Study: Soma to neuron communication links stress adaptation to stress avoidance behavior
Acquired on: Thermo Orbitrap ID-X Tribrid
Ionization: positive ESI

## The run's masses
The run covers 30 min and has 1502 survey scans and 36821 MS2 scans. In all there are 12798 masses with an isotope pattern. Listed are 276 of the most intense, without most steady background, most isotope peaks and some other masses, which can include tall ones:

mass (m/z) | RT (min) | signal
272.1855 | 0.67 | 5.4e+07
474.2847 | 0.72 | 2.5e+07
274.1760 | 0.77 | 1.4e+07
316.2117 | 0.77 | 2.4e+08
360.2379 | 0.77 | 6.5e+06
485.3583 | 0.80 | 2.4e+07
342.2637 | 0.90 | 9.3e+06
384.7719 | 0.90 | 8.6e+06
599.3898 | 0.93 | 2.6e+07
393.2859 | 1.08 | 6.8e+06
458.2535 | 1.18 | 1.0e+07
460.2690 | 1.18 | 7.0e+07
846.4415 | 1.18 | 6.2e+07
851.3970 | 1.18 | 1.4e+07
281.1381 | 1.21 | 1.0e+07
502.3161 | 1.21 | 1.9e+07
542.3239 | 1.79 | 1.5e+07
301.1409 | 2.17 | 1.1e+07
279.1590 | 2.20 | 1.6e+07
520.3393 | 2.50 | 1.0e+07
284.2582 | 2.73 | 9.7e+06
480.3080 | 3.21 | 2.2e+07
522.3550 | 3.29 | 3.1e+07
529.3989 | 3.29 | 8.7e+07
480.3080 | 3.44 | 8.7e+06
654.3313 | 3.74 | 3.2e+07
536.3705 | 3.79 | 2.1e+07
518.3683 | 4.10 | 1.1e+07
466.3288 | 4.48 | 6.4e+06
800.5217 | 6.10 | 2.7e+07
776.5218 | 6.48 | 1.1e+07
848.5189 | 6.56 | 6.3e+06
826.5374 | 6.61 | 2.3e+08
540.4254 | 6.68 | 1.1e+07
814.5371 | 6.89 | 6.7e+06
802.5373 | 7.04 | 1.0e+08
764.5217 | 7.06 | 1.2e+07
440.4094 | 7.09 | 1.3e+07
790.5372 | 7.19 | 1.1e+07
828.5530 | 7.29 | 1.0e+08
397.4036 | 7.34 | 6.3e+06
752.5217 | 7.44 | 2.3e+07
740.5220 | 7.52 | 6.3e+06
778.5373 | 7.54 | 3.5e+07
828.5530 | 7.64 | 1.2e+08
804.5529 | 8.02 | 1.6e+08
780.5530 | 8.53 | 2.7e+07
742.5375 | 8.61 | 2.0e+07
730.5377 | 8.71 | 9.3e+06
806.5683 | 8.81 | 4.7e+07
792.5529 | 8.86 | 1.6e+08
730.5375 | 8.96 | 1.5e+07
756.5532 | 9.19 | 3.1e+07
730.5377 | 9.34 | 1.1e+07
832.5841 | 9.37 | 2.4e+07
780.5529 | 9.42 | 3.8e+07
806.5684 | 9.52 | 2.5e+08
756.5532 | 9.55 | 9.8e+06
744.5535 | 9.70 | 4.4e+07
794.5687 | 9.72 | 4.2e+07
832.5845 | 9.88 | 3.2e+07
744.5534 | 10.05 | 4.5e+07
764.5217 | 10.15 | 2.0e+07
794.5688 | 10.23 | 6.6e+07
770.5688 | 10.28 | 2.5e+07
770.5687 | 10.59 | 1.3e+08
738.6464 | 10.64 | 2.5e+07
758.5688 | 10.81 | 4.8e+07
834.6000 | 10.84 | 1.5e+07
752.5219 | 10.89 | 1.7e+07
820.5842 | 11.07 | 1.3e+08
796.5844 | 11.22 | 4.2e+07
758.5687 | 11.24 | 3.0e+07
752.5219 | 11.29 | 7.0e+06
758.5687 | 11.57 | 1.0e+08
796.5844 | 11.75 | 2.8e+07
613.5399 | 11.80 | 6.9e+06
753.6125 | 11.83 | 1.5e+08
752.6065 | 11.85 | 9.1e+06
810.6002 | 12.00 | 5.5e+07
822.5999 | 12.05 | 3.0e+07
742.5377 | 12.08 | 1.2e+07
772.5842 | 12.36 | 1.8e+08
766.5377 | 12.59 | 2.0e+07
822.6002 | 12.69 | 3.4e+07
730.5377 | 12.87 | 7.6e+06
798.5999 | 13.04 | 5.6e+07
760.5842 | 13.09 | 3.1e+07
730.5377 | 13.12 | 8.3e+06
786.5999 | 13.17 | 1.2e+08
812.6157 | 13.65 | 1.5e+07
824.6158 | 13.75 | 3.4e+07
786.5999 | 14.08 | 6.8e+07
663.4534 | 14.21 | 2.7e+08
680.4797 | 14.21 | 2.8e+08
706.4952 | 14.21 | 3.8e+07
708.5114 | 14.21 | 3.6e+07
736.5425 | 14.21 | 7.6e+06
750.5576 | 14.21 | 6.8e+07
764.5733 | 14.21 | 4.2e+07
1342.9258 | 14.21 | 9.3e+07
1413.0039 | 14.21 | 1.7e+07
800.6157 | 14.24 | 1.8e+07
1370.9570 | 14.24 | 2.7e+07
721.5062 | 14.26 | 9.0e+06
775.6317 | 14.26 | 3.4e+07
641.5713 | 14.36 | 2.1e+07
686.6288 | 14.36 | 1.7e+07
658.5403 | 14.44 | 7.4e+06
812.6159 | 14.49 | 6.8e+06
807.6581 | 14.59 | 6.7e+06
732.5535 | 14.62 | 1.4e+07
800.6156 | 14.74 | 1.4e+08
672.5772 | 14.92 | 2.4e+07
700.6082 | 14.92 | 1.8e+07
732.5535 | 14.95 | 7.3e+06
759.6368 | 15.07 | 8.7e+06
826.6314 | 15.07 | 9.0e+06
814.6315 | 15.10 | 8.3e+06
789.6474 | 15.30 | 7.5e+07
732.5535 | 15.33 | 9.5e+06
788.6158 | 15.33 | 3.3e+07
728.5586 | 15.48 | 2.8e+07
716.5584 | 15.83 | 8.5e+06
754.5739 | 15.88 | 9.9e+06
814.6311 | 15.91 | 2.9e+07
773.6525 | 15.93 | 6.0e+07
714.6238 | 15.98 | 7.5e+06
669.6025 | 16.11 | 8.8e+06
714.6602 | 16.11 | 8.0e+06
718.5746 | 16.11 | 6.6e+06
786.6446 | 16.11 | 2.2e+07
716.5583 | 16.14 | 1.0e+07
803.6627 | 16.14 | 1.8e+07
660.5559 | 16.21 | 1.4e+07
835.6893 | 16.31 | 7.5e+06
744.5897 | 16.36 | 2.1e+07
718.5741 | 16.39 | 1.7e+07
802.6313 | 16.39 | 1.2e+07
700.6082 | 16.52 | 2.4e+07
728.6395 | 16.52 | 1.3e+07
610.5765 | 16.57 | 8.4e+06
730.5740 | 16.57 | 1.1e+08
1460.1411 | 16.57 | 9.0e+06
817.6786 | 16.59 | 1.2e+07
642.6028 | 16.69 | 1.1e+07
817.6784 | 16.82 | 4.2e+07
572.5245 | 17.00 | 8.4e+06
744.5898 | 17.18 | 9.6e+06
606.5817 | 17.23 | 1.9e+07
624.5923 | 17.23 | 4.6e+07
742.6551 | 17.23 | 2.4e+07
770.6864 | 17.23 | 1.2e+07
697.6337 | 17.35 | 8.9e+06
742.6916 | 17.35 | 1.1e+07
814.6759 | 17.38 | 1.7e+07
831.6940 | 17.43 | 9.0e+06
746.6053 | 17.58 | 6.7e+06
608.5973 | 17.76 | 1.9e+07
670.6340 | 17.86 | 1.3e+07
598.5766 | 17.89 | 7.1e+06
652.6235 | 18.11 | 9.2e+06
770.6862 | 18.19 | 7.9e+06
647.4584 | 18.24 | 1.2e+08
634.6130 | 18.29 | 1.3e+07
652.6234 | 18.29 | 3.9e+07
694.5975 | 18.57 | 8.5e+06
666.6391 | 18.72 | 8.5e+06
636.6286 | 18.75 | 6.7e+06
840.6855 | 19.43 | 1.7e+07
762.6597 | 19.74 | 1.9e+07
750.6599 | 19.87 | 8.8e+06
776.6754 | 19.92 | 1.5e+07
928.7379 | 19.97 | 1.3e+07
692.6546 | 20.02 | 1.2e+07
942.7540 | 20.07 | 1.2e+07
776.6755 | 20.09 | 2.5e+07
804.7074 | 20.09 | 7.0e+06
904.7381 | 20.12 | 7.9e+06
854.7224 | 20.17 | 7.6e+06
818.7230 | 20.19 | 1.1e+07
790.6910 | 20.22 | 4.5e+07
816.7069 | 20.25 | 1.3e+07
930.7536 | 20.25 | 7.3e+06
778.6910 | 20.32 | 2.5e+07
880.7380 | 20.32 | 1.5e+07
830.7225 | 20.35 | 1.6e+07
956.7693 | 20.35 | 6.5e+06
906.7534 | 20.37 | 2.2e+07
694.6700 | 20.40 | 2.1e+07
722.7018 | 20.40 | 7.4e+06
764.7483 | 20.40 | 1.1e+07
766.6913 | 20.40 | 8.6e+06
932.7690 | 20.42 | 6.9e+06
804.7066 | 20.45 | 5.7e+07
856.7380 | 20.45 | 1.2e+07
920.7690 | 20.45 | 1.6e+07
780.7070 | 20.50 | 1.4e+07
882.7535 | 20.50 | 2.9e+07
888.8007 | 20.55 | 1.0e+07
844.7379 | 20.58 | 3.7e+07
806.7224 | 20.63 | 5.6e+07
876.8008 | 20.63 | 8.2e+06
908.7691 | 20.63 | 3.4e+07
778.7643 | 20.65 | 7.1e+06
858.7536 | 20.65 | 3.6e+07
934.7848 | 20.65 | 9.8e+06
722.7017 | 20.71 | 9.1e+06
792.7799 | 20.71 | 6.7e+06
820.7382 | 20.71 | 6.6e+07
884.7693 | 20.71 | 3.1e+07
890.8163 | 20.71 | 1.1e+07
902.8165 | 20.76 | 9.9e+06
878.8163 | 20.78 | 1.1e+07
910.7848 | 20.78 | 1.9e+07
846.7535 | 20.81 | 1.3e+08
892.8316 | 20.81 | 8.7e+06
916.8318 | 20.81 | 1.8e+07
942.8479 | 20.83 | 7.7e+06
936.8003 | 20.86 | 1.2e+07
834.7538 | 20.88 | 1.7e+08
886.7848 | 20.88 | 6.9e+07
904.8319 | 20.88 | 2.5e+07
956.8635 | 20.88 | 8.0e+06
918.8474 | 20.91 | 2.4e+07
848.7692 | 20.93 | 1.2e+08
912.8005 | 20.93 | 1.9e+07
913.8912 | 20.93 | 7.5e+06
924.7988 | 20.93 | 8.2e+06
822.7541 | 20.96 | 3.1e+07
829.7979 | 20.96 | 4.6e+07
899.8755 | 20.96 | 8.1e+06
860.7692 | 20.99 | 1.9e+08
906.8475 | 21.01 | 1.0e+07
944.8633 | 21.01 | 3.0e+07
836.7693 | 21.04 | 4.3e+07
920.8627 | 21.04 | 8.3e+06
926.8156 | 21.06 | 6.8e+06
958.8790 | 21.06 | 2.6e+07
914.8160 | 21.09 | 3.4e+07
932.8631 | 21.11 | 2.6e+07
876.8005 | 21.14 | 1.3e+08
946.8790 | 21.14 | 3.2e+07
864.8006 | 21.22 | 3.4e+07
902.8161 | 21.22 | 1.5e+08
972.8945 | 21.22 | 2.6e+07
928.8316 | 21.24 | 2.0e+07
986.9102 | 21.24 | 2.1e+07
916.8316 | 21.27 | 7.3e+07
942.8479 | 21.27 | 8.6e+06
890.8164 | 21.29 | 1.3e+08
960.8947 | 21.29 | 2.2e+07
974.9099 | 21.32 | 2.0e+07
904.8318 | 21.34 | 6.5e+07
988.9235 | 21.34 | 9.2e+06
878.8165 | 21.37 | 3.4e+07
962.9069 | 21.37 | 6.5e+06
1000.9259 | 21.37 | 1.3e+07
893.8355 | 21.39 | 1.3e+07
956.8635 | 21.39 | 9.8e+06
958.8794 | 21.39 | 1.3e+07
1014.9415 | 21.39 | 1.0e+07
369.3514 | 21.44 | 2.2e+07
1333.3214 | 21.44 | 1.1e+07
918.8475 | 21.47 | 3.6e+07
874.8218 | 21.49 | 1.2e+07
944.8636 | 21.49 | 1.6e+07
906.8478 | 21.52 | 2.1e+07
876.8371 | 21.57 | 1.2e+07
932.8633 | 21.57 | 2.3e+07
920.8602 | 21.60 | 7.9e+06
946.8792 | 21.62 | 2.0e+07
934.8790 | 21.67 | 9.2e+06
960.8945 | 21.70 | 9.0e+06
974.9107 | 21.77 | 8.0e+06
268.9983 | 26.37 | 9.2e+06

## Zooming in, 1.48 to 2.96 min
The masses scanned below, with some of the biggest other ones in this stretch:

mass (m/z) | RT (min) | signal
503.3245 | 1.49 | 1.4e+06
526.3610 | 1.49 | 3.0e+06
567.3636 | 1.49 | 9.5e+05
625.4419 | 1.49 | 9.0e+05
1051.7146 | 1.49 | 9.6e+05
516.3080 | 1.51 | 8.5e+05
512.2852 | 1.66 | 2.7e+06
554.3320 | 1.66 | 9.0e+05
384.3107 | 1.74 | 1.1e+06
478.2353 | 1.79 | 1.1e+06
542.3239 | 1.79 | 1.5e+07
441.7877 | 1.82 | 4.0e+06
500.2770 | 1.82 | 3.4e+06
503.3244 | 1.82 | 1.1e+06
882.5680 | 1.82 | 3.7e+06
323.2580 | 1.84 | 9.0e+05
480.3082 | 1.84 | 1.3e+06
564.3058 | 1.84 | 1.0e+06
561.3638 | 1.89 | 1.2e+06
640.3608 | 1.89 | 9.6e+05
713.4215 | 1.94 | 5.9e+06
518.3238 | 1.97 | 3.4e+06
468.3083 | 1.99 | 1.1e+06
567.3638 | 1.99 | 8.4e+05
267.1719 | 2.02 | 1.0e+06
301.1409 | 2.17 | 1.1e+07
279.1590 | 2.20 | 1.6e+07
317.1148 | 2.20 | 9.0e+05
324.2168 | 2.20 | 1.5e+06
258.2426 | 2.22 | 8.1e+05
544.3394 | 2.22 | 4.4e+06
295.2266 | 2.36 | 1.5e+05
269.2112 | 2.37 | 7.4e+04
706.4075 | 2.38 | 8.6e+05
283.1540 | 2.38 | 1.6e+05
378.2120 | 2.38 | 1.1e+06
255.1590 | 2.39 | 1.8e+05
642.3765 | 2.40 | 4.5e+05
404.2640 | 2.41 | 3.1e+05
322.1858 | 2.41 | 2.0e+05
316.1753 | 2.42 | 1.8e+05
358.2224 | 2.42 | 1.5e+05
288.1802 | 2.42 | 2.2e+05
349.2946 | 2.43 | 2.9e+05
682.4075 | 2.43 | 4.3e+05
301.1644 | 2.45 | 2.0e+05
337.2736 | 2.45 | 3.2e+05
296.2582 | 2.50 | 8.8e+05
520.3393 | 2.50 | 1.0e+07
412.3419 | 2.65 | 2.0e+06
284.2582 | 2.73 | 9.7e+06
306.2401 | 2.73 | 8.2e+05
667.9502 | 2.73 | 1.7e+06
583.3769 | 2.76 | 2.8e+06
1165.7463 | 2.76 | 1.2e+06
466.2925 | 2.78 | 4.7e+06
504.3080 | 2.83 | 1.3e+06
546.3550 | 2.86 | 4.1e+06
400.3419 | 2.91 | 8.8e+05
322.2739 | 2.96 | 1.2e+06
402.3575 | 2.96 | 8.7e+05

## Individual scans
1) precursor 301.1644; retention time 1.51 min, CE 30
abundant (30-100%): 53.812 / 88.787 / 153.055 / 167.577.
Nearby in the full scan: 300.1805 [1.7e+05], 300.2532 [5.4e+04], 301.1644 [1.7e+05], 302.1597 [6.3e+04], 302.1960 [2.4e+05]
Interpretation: Ion formula probably C15H25O6+. This scan alone may not settle the call. Much of the strong signal is not assigned to this ion.

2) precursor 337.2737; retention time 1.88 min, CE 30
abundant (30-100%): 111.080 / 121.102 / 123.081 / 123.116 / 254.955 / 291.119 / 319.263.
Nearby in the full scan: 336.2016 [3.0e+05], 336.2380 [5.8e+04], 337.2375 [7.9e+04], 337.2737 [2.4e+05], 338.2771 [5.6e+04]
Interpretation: Tentatively the lipid FA 21:3;O (C21H36O3, [M+H]+).
Fragment ions: 319.263 C21H35O2+ (loss of H2O); 123.116 C9H15+; 123.081 C8H11O+; 111.080 C7H11O+

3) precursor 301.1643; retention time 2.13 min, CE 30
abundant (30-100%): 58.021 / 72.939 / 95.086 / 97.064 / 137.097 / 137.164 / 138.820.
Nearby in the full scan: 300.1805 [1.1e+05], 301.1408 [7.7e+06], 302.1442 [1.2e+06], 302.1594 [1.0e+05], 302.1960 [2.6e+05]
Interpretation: The ion is C15H25O6+. This ion alone may not settle the call. The spectrum may be mixed.

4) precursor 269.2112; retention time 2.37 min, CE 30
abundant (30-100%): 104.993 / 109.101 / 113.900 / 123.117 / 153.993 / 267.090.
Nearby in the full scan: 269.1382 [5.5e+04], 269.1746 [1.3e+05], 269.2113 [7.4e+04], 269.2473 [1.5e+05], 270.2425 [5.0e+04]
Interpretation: The ion is C16H29O3+. This scan alone may not settle the call. Much of the strong signal is not assigned to this ion. The spectrum may be mixed.

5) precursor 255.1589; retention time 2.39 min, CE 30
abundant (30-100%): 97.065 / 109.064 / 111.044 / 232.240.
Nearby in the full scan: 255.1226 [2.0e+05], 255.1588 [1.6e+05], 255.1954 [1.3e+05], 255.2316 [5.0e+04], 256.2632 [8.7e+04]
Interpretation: The ion is C14H23O4+.
Fragment ions: 111.044 C6H7O2+; 109.064 C7H9O+; 97.065 C6H9O+

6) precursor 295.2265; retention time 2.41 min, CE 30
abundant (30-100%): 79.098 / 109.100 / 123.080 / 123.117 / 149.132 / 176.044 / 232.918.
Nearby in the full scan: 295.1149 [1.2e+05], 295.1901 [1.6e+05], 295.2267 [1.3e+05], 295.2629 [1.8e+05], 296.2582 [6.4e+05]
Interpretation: Ion formula probably C18H31O3+. The spectrum may be mixed.
Fragment ions: 149.132 C11H17+; 123.117 C9H15+; 123.080 C8H11O+; 109.100 C8H13+
Candidates for C18H30O3 [M+H]+, with the chance of each: ethyl 4,8,12-trimethyl-3-oxotrideca-7,11-dienoate, CCOC(=O)CC(=O)C(C)CCC=C(C)CCC=C(C)C (0.08); CC1C(C)(OC(=O)C=CO)CCC2C(C)(C)CCCC21C (0.05); none of these (0.87)

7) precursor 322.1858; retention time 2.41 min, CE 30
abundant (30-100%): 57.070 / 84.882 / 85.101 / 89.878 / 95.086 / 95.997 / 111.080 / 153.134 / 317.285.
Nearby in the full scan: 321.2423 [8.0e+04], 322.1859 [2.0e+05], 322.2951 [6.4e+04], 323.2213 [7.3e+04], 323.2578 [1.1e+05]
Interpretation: Ion formula probably C14H28NO7+. This ion alone may not settle the call. Much of the strong signal is not assigned to this ion.

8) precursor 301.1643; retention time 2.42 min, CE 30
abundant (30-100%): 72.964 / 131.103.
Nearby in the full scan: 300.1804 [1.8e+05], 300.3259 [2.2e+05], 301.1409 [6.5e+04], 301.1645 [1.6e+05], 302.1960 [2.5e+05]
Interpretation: Ion formula probably C15H25O6+. This ion alone may not settle the call. The spectrum may be mixed.

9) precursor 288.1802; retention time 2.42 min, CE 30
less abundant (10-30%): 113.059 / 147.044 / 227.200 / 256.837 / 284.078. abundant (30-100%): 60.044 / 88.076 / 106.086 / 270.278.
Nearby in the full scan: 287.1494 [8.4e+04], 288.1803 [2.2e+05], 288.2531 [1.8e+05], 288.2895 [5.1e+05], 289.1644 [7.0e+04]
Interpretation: Ion formula probably C14H26NO5+. The spectrum may be mixed.
Fragment ions: 147.044 C9H7O2+; 113.059 C6H9O2+; 106.086 C4H12NO2+; 88.076 C4H10NO+; 60.044 C2H6NO+

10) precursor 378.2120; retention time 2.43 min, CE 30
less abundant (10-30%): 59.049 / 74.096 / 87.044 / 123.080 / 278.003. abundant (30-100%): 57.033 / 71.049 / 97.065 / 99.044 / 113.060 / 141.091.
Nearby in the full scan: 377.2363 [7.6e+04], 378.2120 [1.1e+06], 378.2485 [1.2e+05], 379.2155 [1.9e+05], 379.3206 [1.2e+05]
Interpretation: Ion formula probably C17H32NO8+.
Fragment ions: 141.091 C8H13O2+; 123.080 C8H11O+; 113.060 C6H9O2+; 99.044 C5H7O2+; 97.065 C6H9O+; 87.044 C4H7O2+; 74.096 C4H12N+; 71.049 C4H7O+; 59.049 C3H7O+; 57.033 C3H5O+

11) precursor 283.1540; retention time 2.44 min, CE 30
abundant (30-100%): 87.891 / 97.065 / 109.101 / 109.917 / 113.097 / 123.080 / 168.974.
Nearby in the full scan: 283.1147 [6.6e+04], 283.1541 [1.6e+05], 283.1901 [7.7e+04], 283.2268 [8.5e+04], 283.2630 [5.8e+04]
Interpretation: Ion formula probably C15H23O5+. The spectrum may be mixed.
Fragment ions: 123.080 C8H11O+; 113.097 C7H13O+; 109.101 C8H13+; 97.065 C6H9O+

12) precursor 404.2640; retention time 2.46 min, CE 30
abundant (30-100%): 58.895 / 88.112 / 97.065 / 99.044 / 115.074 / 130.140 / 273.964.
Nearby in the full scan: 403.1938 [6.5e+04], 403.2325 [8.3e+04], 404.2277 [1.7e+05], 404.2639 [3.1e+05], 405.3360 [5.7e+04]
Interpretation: Ion formula probably C20H38NO7+. This scan alone may not settle the call.
Fragment ions: 115.074 C6H11O2+; 99.044 C5H7O2+; 97.065 C6H9O+; 88.112 C5H14N+

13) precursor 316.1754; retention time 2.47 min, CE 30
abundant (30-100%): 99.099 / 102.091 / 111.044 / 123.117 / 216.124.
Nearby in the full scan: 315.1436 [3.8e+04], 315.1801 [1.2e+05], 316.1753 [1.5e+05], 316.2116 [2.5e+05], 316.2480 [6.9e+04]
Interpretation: Ion formula probably C15H26NO6+. The spectrum may be mixed.
Fragment ions: 123.117 C9H15+; 111.044 C6H7O2+; 102.091 C5H12NO+

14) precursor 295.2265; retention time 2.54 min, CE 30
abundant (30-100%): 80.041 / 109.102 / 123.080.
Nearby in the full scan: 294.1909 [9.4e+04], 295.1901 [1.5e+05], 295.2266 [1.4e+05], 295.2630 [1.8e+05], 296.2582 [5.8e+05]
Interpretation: The ion is C18H31O3+.
Fragment ions: 123.080 C8H11O+; 109.102 C8H13+

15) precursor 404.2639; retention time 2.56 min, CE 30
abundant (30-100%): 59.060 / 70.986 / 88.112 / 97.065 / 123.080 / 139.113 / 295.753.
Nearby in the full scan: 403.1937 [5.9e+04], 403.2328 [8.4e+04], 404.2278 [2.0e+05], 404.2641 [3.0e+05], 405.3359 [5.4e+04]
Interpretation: Ion formula probably C20H38NO7+. This scan alone may not settle the call. The spectrum may be mixed.
Fragment ions: 123.080 C8H11O+; 97.065 C6H9O+; 88.112 C5H14N+

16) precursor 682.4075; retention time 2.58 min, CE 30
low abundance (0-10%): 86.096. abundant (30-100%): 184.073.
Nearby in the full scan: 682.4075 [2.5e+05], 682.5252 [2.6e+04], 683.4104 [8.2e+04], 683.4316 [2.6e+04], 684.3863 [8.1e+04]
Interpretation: Tentatively the lipid PS 30:4 (C36H62NO10P, [M+H-H2O]+). This scan alone may not settle the call.
Fragment ions: 184.073 C5H15NO4P+; 86.096 C5H12N+

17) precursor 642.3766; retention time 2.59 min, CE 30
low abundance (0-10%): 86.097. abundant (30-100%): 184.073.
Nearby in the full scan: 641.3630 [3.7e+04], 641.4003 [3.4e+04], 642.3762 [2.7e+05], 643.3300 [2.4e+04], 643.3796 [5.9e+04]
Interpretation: Ion formula probably C33H57NO9P+. This scan alone may not settle the call.
Fragment ions: 184.073 C5H15NO4P+

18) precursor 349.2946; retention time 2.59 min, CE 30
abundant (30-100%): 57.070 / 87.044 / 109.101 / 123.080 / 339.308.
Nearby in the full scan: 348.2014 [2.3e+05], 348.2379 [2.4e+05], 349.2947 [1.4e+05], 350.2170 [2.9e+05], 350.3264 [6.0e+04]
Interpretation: C19H41O5+; most likely C19H40O5 as [M+H]+. No structure assigned. This scan alone may not settle the call.
Fragment ions: 123.080 C8H11O+; 109.101 C8H13+; 87.044 C4H7O2+; 57.070 C4H9+
Candidates for C19H40O5 [M+H]+, with the chance of each: 2-[2-[2-(2-undecoxyethoxy)ethoxy]ethoxy]ethanol, CCCCCCCCCCCOCCOCCOCCOCCO (0.28); 1-dodecoxy-3-[2-(2-hydroxyethoxy)ethoxy]propan-2-ol, CCCCCCCCCCCCOCC(O)COCCOCCO (0.04); none of these (0.68)

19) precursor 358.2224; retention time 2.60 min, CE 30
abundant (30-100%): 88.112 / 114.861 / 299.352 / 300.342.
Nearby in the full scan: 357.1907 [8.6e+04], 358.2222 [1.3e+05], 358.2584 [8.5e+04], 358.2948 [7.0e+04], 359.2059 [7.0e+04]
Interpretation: Ion formula probably C18H32NO6+. This ion alone may not settle the call. Much of the strong signal is not assigned to this ion. The spectrum may be mixed.

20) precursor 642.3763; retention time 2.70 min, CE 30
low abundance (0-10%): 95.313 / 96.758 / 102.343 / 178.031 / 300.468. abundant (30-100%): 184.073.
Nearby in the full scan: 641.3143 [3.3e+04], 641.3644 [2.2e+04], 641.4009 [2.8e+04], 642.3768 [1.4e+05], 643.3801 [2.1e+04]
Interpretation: Ion formula probably C33H57NO9P+. This scan alone may not settle the call.
Fragment ions: 184.073 C5H15NO4P+

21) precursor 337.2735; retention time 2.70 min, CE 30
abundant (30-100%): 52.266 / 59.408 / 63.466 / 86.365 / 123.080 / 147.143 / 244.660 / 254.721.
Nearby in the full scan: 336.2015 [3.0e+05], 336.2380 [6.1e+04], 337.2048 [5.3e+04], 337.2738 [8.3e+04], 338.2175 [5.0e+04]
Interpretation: Ion formula probably C21H37O3+. This scan alone may not settle the call. Much of the strong signal is not assigned to this ion. The spectrum may be mixed.

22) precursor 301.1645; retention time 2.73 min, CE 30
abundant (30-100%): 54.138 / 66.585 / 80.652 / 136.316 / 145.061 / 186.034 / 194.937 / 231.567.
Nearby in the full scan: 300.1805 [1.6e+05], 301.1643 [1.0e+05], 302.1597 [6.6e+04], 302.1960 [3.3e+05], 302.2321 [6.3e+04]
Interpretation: Ion formula probably C15H25O6+. This ion alone may not settle the call. Much of the strong signal is not assigned to this ion.

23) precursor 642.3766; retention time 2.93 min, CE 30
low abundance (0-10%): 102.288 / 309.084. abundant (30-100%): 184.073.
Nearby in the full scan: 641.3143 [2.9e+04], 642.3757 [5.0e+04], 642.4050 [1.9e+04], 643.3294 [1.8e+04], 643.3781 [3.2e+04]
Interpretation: Ion formula probably C33H57NO9P+. This scan alone may not settle the call.
Fragment ions: 184.073 C5H15NO4P+

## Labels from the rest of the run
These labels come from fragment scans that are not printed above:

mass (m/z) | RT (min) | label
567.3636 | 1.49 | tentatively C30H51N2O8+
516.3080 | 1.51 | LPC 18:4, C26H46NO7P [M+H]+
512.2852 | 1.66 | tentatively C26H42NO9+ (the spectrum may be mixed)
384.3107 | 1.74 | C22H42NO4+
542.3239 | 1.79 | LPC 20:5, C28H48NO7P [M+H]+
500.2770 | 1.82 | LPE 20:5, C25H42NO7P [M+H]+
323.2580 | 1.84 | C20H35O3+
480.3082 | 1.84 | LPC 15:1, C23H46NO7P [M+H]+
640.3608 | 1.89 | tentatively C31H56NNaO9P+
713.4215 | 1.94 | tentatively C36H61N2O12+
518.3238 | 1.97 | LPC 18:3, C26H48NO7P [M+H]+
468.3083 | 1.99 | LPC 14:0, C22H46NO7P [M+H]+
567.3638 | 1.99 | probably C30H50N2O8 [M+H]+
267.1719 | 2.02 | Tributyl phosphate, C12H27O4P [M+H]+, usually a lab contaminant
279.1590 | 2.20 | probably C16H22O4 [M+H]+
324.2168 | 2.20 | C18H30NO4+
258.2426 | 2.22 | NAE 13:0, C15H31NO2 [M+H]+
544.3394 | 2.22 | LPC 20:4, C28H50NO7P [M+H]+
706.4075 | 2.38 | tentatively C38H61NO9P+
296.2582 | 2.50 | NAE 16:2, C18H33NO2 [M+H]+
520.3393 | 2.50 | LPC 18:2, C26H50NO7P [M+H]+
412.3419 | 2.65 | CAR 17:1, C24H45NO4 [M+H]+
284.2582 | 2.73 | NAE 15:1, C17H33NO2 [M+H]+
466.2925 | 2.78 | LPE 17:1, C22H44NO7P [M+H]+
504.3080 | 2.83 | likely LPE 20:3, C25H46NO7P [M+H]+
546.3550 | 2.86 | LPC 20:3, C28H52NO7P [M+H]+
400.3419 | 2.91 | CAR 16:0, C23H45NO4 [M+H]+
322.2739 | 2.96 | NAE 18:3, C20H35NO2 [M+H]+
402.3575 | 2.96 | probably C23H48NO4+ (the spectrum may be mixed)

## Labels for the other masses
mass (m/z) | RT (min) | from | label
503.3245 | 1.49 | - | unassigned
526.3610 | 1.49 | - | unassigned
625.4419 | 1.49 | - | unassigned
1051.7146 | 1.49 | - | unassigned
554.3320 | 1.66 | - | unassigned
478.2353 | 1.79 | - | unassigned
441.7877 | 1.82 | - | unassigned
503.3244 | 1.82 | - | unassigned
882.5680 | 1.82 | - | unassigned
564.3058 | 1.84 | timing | probably [M+Na]+ of the molecule that gives 542.3239 (LPC 20:5)
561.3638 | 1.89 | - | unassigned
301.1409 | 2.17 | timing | probably [M+Na]+ of the molecule that gives 279.1590 (C16H22O4)
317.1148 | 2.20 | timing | probably [M+K]+ of the molecule that gives 279.1590 (C16H22O4)
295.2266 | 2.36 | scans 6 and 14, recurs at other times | tentatively C18H31O3+ (the spectrum may be mixed) (perhaps background, or a peak's tail)
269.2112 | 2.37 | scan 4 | probably C16H29O3+ (the spectrum may be mixed)
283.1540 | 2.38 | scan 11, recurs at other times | tentatively C15H23O5+ (the spectrum may be mixed) (perhaps background, or a peak's tail)
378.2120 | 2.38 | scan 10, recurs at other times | tentatively C17H32NO8+ (perhaps background, or a peak's tail)
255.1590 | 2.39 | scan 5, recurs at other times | C14H23O4+ (perhaps background, or a peak's tail)
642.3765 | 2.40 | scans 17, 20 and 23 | tentatively C33H57NO9P+
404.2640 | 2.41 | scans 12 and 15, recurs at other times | tentatively C20H38NO7+ (perhaps background, or a peak's tail)
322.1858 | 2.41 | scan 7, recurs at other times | tentatively C14H28NO7+ (the spectrum may be mixed) (perhaps background, or a peak's tail)
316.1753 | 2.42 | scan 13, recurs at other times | tentatively C15H26NO6+ (the spectrum may be mixed) (perhaps background, or a peak's tail)
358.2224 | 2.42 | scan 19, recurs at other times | tentatively C18H32NO6+ (the spectrum may be mixed) (perhaps background, or a peak's tail)
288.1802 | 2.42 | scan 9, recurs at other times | tentatively C14H26NO5+ (the spectrum may be mixed) (perhaps background, or a peak's tail)
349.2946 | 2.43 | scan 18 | probably C19H40O5 [M+H]+
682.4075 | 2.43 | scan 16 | tentatively PS 30:4, C36H62NO10P [M+H-H2O]+
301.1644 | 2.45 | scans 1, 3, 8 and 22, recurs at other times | tentatively C15H25O6+ (the spectrum may be mixed) (perhaps background, or a peak's tail)
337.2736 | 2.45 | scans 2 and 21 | tentatively FA 21:3;O, C21H36O3 [M+H]+
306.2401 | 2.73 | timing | probably [M+Na]+ of the molecule that gives 284.2582 (NAE 15:1)
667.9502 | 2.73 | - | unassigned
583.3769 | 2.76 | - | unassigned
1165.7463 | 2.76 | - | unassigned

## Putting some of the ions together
- At 1.79 min, 2 masses probably come from one molecule, LPC 20:5 (C28H48NO7P): 542.3239 [M+H]+ and 564.3058 [M+Na]+.
- At 2.20 min, 3 masses probably come from one molecule, C16H22O4: 279.1590 [M+H]+, 301.1409 [M+Na]+ and 317.1148 [M+K]+.
- At 2.73 min, 2 masses probably come from one molecule, NAE 15:1 (C17H33NO2): 284.2582 [M+H]+ and 306.2401 [M+Na]+.